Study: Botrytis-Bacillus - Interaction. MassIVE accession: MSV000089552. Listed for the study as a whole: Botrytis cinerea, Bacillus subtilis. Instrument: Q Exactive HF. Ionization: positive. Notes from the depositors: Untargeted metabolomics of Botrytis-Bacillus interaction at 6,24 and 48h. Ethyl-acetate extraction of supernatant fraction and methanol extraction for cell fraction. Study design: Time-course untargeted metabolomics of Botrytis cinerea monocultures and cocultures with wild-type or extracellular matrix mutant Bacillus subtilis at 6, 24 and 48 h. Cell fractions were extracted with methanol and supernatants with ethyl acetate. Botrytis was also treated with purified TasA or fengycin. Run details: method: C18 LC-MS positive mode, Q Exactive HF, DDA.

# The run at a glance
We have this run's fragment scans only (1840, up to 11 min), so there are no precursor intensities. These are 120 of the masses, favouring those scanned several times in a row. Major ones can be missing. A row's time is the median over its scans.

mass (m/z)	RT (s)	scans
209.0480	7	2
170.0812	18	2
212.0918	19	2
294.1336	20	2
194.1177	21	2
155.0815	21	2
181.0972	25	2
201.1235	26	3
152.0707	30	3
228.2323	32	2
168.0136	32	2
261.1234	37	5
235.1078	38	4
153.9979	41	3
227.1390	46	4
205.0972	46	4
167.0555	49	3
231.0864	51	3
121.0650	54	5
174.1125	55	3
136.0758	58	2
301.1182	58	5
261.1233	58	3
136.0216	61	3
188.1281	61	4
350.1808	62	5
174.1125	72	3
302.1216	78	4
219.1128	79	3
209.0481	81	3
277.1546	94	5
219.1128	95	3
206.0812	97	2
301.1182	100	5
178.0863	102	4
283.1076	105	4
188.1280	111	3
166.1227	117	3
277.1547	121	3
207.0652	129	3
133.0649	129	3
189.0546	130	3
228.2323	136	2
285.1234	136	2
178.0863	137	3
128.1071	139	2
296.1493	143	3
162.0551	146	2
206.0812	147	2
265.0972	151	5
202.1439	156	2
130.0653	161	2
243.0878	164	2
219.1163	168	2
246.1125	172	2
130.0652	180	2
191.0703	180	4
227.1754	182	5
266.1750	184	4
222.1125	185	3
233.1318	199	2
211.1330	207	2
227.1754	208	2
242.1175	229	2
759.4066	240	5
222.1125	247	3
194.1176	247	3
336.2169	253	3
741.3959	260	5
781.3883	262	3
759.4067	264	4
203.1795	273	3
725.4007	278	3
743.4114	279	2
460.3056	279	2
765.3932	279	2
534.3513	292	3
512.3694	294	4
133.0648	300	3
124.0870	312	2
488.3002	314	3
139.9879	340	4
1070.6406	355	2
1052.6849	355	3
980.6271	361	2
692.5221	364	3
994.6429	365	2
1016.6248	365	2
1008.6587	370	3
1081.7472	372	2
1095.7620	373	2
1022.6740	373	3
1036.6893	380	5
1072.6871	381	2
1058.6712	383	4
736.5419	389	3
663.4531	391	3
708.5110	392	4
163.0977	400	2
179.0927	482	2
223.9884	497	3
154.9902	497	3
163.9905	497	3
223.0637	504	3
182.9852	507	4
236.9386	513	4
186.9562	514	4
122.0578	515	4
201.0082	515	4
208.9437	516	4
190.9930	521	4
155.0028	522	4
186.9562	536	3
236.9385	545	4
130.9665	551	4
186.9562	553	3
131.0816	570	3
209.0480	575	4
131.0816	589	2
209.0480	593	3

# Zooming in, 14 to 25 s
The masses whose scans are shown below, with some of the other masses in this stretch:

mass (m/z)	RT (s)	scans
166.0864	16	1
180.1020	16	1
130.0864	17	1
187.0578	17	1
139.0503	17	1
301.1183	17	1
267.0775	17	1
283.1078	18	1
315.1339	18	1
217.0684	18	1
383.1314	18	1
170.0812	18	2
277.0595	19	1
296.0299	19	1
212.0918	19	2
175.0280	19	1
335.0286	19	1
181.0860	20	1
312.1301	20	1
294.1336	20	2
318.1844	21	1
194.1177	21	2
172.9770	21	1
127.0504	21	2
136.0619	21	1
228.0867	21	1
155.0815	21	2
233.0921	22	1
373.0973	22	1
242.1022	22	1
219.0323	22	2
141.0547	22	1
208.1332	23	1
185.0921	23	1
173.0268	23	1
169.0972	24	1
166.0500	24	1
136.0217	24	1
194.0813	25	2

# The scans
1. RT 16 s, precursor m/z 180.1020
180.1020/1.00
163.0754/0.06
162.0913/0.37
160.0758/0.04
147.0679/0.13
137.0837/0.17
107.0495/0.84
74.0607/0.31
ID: Likely formula C10H13NO2 ([M+H]+, ion C10H14NO2+). Confidence 0.86.
Annotated peaks:
  m/z 180.1020 C10H14NO2+ (precursor)
  m/z 163.0754 C10H11O2+
  m/z 162.0913 C10H12NO+
  m/z 147.0679 C9H9NO+•
  m/z 137.0837 C8H11NO+•
  m/z 107.0495 C7H7O+
  m/z 74.0607 C3H8NO+

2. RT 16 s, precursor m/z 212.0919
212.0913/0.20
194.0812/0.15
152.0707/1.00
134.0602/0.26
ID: Likely formula C10H13NO4 ([M+H]+, ion C10H14NO4+). Confidence 0.99.
Ranked candidates for C10H13NO4 [M+H]+:
  CC(=O)OCc1c(CO)cnc(C)c1O (0.08)
  CC(=O)OCc1cnc(C)c(O)c1CO (in silico) (0.03)
  none of these (0.89)
Annotated peaks:
  m/z 212.0913 C10H14NO4+ (precursor)
  m/z 194.0812 C10H12NO3+
  m/z 152.0707 C8H10NO2+
  m/z 134.0602 C8H8NO+

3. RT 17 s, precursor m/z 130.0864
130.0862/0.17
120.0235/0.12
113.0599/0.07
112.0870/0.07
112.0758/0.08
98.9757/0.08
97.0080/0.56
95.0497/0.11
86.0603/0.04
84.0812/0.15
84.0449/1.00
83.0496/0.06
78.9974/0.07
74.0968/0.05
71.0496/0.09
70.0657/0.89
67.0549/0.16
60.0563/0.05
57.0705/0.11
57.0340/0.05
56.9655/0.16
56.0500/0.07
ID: [M+H]+ of C6H11NO2; best candidate, uncertain: Pipecolic acid, O=C(O)C1CCCCN1. Confidence 0.65. Likely class: Carboxylic acids and derivatives. A better scan would help confirm this.
Ranked candidates for C6H11NO2 [M+H]+:
  Pipecolic acid, O=C(O)C1CCCCN1 (0.65)
  none of these (0.35)
Annotated peaks:
  m/z 130.0862 C6H12NO2+ (precursor)
  m/z 113.0599 C6H9O2+
  m/z 112.0758 C6H10NO+
  m/z 95.0497 C6H7O+
  m/z 86.0603 C4H8NO+
  m/z 84.0812 C5H10N+
  m/z 84.0449 C4H6NO+
  m/z 83.0496 C5H7O+
  m/z 74.0968 C4H12N+
  m/z 71.0496 C4H7O+
  m/z 70.0657 C4H8N+
  m/z 67.0549 C5H7+
  m/z 57.0705 C4H9+
  m/z 57.0340 C3H5O+
  m/z 56.0500 C3H6N+

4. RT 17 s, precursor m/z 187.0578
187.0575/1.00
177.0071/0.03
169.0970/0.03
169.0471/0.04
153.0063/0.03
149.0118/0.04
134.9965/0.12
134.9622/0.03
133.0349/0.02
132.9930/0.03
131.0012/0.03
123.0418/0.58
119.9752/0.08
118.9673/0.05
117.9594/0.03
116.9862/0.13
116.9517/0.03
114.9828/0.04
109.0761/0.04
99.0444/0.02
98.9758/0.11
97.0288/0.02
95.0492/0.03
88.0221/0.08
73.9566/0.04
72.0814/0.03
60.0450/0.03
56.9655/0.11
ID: Composition C6H12NaO5+; not identified further. Another ion of the same compound would help confirm this.

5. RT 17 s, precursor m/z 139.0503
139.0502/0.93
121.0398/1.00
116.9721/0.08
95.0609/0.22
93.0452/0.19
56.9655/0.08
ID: [M+H]+, C6H6N2O2, O=C(O)C=Cc1cnc[nH]1, Urocanic acid [level 2]. Compound class: Organoheterocyclic compounds / Azoles.
Annotated peaks:
  m/z 139.0502 C6H7N2O2+ (precursor)
  m/z 121.0398 C6H5N2O+
  m/z 95.0609 C5H7N2+
  m/z 93.0452 C5H5N2+

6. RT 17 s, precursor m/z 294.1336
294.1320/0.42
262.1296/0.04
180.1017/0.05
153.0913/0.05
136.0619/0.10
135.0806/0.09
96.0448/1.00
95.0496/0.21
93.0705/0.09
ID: Composition C15H20NO5+; not identified further. Confidence 1.00.
Annotated peaks:
  m/z 294.1320 C15H20NO5+ (precursor)
  m/z 180.1017 C10H14NO2+
  m/z 153.0913 C9H13O2+
  m/z 135.0806 C9H11O+
  m/z 96.0448 C5H6NO+
  m/z 95.0496 C6H7O+
  m/z 93.0705 C7H9+

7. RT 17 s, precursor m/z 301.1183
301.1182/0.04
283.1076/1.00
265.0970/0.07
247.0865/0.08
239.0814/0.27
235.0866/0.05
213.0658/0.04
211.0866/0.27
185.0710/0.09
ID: [M+H]+ of C16H16N2O4; best candidate, uncertain: 3,4,5-trihydroxy-1-(9H-pyrido[3,4-b]indol-1-yl)pentan-1-one, O=C(CC(O)C(O)CO)c1nccc2c1[nH]c1ccccc12. Confidence 0.64.
Ranked candidates for C16H16N2O4 [M+H]+:
  3,4,5-trihydroxy-1-(9H-pyrido[3,4-b]indol-1-yl)pentan-1-one, O=C(CC(O)C(O)CO)c1nccc2c1[nH]c1ccccc12 (0.64)
  3,4,5-trihydroxy-2-(9H-pyrido[3,4-b]indol-1-yl)pentanal, O=CC(c1nccc2c1[nH]c1ccccc12)C(O)C(O)CO (0.03)
  none of these (0.33)
Annotated peaks:
  m/z 301.1182 C16H17N2O4+ (precursor)
  m/z 283.1076 C16H15N2O3+
  m/z 265.0970 C16H13N2O2+
  m/z 247.0865 C16H11N2O+
  m/z 239.0814 C14H11N2O2+
  m/z 235.0866 C15H11N2O+
  m/z 213.0658 C12H9N2O2+
  m/z 211.0866 C13H11N2O+
  m/z 185.0710 C11H9N2O+

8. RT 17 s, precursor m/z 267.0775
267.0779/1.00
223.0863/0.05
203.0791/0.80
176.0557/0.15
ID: Likely formula C10H16N2O3S ([M+Na]+, ion C10H16N2NaO3S+). Confidence 0.92. Likely class: Carboxylic acids and derivatives. Another ion of the same compound would help confirm this.
Annotated peaks:
  m/z 267.0779 C10H16N2NaO3S+ (precursor)
  m/z 203.0791 C9H12N2NaO2+
  m/z 176.0557 C7H9N2NaO2+•

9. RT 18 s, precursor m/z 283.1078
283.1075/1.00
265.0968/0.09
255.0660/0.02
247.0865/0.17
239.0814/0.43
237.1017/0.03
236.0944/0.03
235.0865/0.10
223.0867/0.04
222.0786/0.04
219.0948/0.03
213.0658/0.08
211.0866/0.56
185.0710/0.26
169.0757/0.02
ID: Elutes with scan 7, and together they fit one molecule, C16H16N2O4, as [M+H]+ there and [M+H-H2O]+ here. The ion is then C16H15N2O3+.
Annotated peaks:
  m/z 283.1075 C16H15N2O3+ (precursor)
  m/z 265.0968 C16H13N2O2+
  m/z 247.0865 C16H11N2O+
  m/z 239.0814 C14H11N2O2+
  m/z 237.1017 C15H13N2O+
  m/z 235.0865 C15H11N2O+
  m/z 223.0867 C14H11N2O+
  m/z 213.0658 C12H9N2O2+
  m/z 211.0866 C13H11N2O+
  m/z 185.0710 C11H9N2O+
  m/z 169.0757 C11H9N2+

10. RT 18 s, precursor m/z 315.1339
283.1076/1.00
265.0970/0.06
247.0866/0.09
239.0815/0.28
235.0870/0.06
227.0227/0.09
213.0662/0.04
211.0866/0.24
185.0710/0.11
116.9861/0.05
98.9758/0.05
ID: Likely formula C17H18N2O4 ([M+H]+, ion C17H19N2O4+). Confidence 0.97. Likely class: Harmala alkaloids.
Ranked candidates for C17H18N2O4 [M+H]+:
  COC(CC(=O)c1nccc2c1[nH]c1ccccc12)C(O)CO (in silico) (0.18)
  none of these (0.82)
Annotated peaks:
  m/z 283.1076 C16H15N2O3+
  m/z 265.0970 C16H13N2O2+
  m/z 247.0866 C16H11N2O+
  m/z 239.0815 C14H11N2O2+
  m/z 235.0870 C15H11N2O+
  m/z 213.0662 C12H9N2O2+
  m/z 211.0866 C13H11N2O+
  m/z 185.0710 C11H9N2O+

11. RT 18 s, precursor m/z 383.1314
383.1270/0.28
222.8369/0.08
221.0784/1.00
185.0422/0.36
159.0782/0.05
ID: Likely formula C16H24O9 ([M+Na]+, ion C16H24NaO9+). Confidence 0.97.
Ranked candidates for C16H24O9 [M+Na]+:
  Deoxyloganic acid (Not validated), CC1CCC2C(C(=O)O)=COC(OC3OC(CO)C(O)C(O)C3O)C12 (0.10)
  none of these (0.90)
Annotated peaks:
  m/z 221.0784 C10H14NaO4+
  m/z 185.0422 C6H10NaO5+
  m/z 159.0782 C9H12NaO+

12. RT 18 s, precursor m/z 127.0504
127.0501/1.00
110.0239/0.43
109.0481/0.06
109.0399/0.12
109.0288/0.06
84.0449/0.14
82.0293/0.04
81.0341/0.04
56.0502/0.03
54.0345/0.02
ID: Thymine, C5H6N2O2, [M+H]+, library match (level 2). SMILES Cc1cnc(O)nc1O.
Annotated peaks:
  m/z 127.0501 C5H7N2O2+ (precursor)
  m/z 110.0239 C5H4NO2+
  m/z 109.0399 C5H5N2O+
  m/z 84.0449 C4H6NO+
  m/z 82.0293 C4H4NO+
  m/z 56.0502 C3H6N+
  m/z 54.0345 C3H4N+

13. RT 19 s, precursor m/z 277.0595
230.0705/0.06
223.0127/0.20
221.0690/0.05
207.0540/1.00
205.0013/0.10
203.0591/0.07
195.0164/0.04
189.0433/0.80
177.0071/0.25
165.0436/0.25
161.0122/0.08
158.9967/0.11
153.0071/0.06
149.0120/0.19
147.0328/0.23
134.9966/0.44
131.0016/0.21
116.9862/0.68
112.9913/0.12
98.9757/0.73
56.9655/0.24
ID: Reads as calcium adduct ion (CaC9H17O7+). Confidence 0.93.

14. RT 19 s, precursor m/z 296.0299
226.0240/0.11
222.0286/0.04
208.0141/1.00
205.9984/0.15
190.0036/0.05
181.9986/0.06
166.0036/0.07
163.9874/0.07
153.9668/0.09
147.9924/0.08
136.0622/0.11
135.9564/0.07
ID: Low-mass fragments fit 136.0622 C5H6N5+. Ranked ion formulas (unconfirmed): C5H16NO9P2+, score 0.35; C7H16KNO7P+, score 0.35.

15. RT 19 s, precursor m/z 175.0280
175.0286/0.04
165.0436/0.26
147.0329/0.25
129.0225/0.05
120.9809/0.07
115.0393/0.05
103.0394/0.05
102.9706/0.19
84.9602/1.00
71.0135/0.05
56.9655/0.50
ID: Reads as calcium adduct ion (CaC5H11O4+). Confidence 0.69.

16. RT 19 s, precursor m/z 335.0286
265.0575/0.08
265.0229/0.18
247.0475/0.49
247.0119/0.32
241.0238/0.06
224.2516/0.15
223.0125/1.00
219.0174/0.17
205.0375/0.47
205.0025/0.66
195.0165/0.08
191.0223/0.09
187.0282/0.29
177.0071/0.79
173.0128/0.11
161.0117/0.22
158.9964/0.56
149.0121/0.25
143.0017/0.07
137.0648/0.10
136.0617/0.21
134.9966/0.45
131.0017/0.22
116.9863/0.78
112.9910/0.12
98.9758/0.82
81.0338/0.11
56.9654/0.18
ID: Reads as calcium adduct ion (CaC11H14NO7Na+). Confidence 0.67.

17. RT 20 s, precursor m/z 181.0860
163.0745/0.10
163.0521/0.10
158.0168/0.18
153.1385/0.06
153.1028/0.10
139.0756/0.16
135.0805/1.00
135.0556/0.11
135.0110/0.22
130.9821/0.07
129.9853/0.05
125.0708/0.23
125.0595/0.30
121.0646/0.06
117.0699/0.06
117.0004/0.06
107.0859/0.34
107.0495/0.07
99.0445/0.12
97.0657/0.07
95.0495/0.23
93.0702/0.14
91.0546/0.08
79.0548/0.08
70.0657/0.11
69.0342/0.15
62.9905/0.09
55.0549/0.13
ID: Neutral losses: H2O to 163.0745, C2H2O to 139.0756, CH2O2 to 135.0805, C2H2O3 to 107.0859. Low-mass fragments fit 135.0805 C9H11O+, 125.0708 C6H9N2O+, 125.0595 C7H9O2+, 121.0646 C8H9O+, 117.0699 C9H9+, 107.0859 C8H11+, 107.0495 C7H7O+, 99.0445 C5H7O2+, 95.0495 C6H7O+, 93.0702 C7H9+, 91.0546 C7H7+, 79.0548 C6H7+, 70.0657 C4H8N+, 69.0342 C4H5O+.

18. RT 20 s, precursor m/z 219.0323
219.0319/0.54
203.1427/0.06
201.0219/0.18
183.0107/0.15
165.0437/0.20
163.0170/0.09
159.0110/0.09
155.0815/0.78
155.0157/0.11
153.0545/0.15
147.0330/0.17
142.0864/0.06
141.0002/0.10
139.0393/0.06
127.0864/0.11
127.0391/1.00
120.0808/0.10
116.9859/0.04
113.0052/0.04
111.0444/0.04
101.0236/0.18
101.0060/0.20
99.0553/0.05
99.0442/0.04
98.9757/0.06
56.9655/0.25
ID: Tentative composition C8H11O5S+. Confidence 0.82.
Annotated peaks:
  m/z 219.0319 C8H11O5S+ (precursor)
  m/z 201.0219 C8H9O4S+
  m/z 183.0107 C8H7O3S+
  m/z 159.0110 C6H7O3S+
  m/z 155.0157 C7H7O2S+
  m/z 153.0545 C8H9O3+
  m/z 141.0002 C6H5O2S+
  m/z 139.0393 C7H7O3+
  m/z 127.0391 C6H7O3+
  m/z 113.0052 C5H5OS+
  m/z 111.0444 C6H7O2+
  m/z 101.0236 C4H5O3+
  m/z 101.0060 C4H5OS+
  m/z 99.0442 C5H7O2+
  m/z 98.9757 H3O4S+

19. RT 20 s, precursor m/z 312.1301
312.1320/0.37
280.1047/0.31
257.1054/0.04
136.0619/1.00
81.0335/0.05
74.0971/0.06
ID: Likely formula C12H17N5O5 ([M+H]+, ion C12H18N5O5+). Confidence 0.98.
Annotated peaks:
  m/z 312.1320 C12H18N5O5+ (precursor)
  m/z 280.1047 C11H14N5O4+
  m/z 136.0619 C5H6N5+
  m/z 81.0335 C5H5O+
  m/z 74.0971 C4H12N+

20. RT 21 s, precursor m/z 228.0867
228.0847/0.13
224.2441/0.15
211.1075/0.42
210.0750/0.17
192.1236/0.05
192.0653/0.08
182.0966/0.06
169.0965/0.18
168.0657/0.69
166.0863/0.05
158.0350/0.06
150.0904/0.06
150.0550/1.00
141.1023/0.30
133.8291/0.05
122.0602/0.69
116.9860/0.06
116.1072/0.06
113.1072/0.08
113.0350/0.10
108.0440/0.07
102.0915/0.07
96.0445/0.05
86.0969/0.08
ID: Likely formula C10H13NO5 ([M+H]+, ion C10H14NO5+). Confidence 0.95.
Annotated peaks:
  m/z 228.0847 C10H14NO5+ (precursor)
  m/z 192.0653 C10H10NO3+
  m/z 168.0657 C8H10NO3+
  m/z 166.0863 C9H12NO2+
  m/z 150.0550 C8H8NO2+
  m/z 122.0602 C7H8NO+
  m/z 108.0440 C6H6NO+
  m/z 96.0445 C5H6NO+

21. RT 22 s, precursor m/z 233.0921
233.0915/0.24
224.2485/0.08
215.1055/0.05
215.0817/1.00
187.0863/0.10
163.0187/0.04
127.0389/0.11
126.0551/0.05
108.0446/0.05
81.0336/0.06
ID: Likely formula C12H12N2O3 ([M+H]+, ion C12H13N2O3+). Confidence 0.77.
Ranked candidates for C12H12N2O3 [M+H]+:
  4-(4-oxo-3,4-dihydroquinazolin-2-yl)butanoic acid, O=C(O)CCCc1nc2ccccc2c(=O)[nH]1 (0.19)
  none of these (0.81)
Annotated peaks:
  m/z 233.0915 C12H13N2O3+ (precursor)
  m/z 215.0817 C12H11N2O2+
  m/z 187.0863 C11H11N2O+
  m/z 127.0389 C6H7O3+
  m/z 126.0551 C6H8NO2+
  m/z 108.0446 C6H6NO+
  m/z 81.0336 C5H5O+

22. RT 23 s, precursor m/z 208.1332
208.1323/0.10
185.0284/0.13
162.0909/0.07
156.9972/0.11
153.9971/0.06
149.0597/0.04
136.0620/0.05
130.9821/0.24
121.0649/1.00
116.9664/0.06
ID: Composition C12H18NO2+; not identified further. Confidence 0.99.
Annotated peaks:
  m/z 208.1323 C12H18NO2+ (precursor)
  m/z 162.0909 C10H12NO+
  m/z 149.0597 C9H9O2+
  m/z 121.0649 C8H9O+

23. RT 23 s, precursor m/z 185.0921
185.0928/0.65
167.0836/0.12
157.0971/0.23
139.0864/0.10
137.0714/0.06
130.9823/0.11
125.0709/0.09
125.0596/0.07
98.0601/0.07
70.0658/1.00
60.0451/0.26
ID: Composition C8H13N2O3+; not identified further. Confidence 1.00. Likely class: Carboxylic acids and derivatives.
Ranked candidates for C8H12N2O3 [M+H]+:
  O=C1NC(CO)C(=O)N2CCCC12 (0.47)
  none of these (0.53)
Annotated peaks:
  m/z 185.0928 C8H13N2O3+ (precursor)
  m/z 157.0971 C7H13N2O2+
  m/z 139.0864 C7H11N2O+
  m/z 137.0714 C7H9N2O+
  m/z 125.0709 C6H9N2O+
  m/z 125.0596 C7H9O2+
  m/z 98.0601 C5H8NO+
  m/z 70.0658 C4H8N+
  m/z 60.0451 C2H6NO+

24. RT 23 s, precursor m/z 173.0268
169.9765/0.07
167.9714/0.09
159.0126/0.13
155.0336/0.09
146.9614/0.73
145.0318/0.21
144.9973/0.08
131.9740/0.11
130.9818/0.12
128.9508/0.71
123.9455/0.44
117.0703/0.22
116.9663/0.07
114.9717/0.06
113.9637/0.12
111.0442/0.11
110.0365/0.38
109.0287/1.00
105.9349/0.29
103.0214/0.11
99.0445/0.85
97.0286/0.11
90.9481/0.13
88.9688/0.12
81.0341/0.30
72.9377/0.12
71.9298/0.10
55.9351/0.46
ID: Tentative composition C7H9O3S+. Some main peaks are unassigned, so the spectrum may be mixed.

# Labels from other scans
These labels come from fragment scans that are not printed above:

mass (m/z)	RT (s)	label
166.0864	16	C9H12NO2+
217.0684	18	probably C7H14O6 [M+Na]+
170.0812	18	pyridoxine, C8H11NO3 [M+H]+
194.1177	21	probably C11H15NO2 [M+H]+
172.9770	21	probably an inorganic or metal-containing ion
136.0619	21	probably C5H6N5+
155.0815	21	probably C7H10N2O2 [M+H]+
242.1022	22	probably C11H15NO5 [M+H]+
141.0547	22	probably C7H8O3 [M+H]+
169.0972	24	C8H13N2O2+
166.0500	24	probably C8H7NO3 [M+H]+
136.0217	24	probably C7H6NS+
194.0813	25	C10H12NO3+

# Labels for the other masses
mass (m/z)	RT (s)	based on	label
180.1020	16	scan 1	probably C10H13NO2 [M+H]+
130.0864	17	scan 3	tentatively Pipecolic acid, C6H11NO2 [M+H]+
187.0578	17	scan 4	probably C6H12NaO5+
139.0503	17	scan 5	putatively Urocanic acid, C6H6N2O2 [M+H]+
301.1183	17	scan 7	tentatively 3,4,5-trihydroxy-1-(9H-pyrido[3,4-b]indol-1-yl)pentan-1-one, C16H16N2O4 [M+H]+
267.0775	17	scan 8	probably C10H16N2O3S [M+Na]+
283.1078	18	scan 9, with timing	probably [M+H-H2O]+ of the molecule that gives 301.1183 (C16H16N2O4)
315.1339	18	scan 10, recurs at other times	probably C17H18N2O4 [M+H]+ (perhaps background, or a peak's tail)
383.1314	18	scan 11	probably C16H24O9 [M+Na]+
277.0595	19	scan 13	probably a calcium adduct ion
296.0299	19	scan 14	no label
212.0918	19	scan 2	probably C10H13NO4 [M+H]+
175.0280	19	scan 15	probably a calcium adduct ion
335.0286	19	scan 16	probably a calcium adduct ion
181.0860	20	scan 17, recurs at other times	no label (perhaps background, or a peak's tail)
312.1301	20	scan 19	probably C12H17N5O5 [M+H]+
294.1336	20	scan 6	C15H20NO5+
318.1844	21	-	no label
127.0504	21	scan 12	putatively Thymine, C5H6N2O2 [M+H]+
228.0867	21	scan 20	probably C10H13NO5 [M+H]+
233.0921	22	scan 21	probably C12H12N2O3 [M+H]+
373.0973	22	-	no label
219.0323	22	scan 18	tentatively C8H11O5S+
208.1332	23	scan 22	C12H18NO2+
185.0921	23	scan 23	C8H13N2O3+
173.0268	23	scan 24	tentatively C7H9O3S+ (the spectrum may be mixed)

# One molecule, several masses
- At 17 s, 2 masses probably come from one molecule, tentatively 3,4,5-trihydroxy-1-(9H-pyrido[3,4-b]indol-1-yl)pentan-1-one (C16H16N2O4): 301.1183 [M+H]+ and 283.1078 [M+H-H2O]+.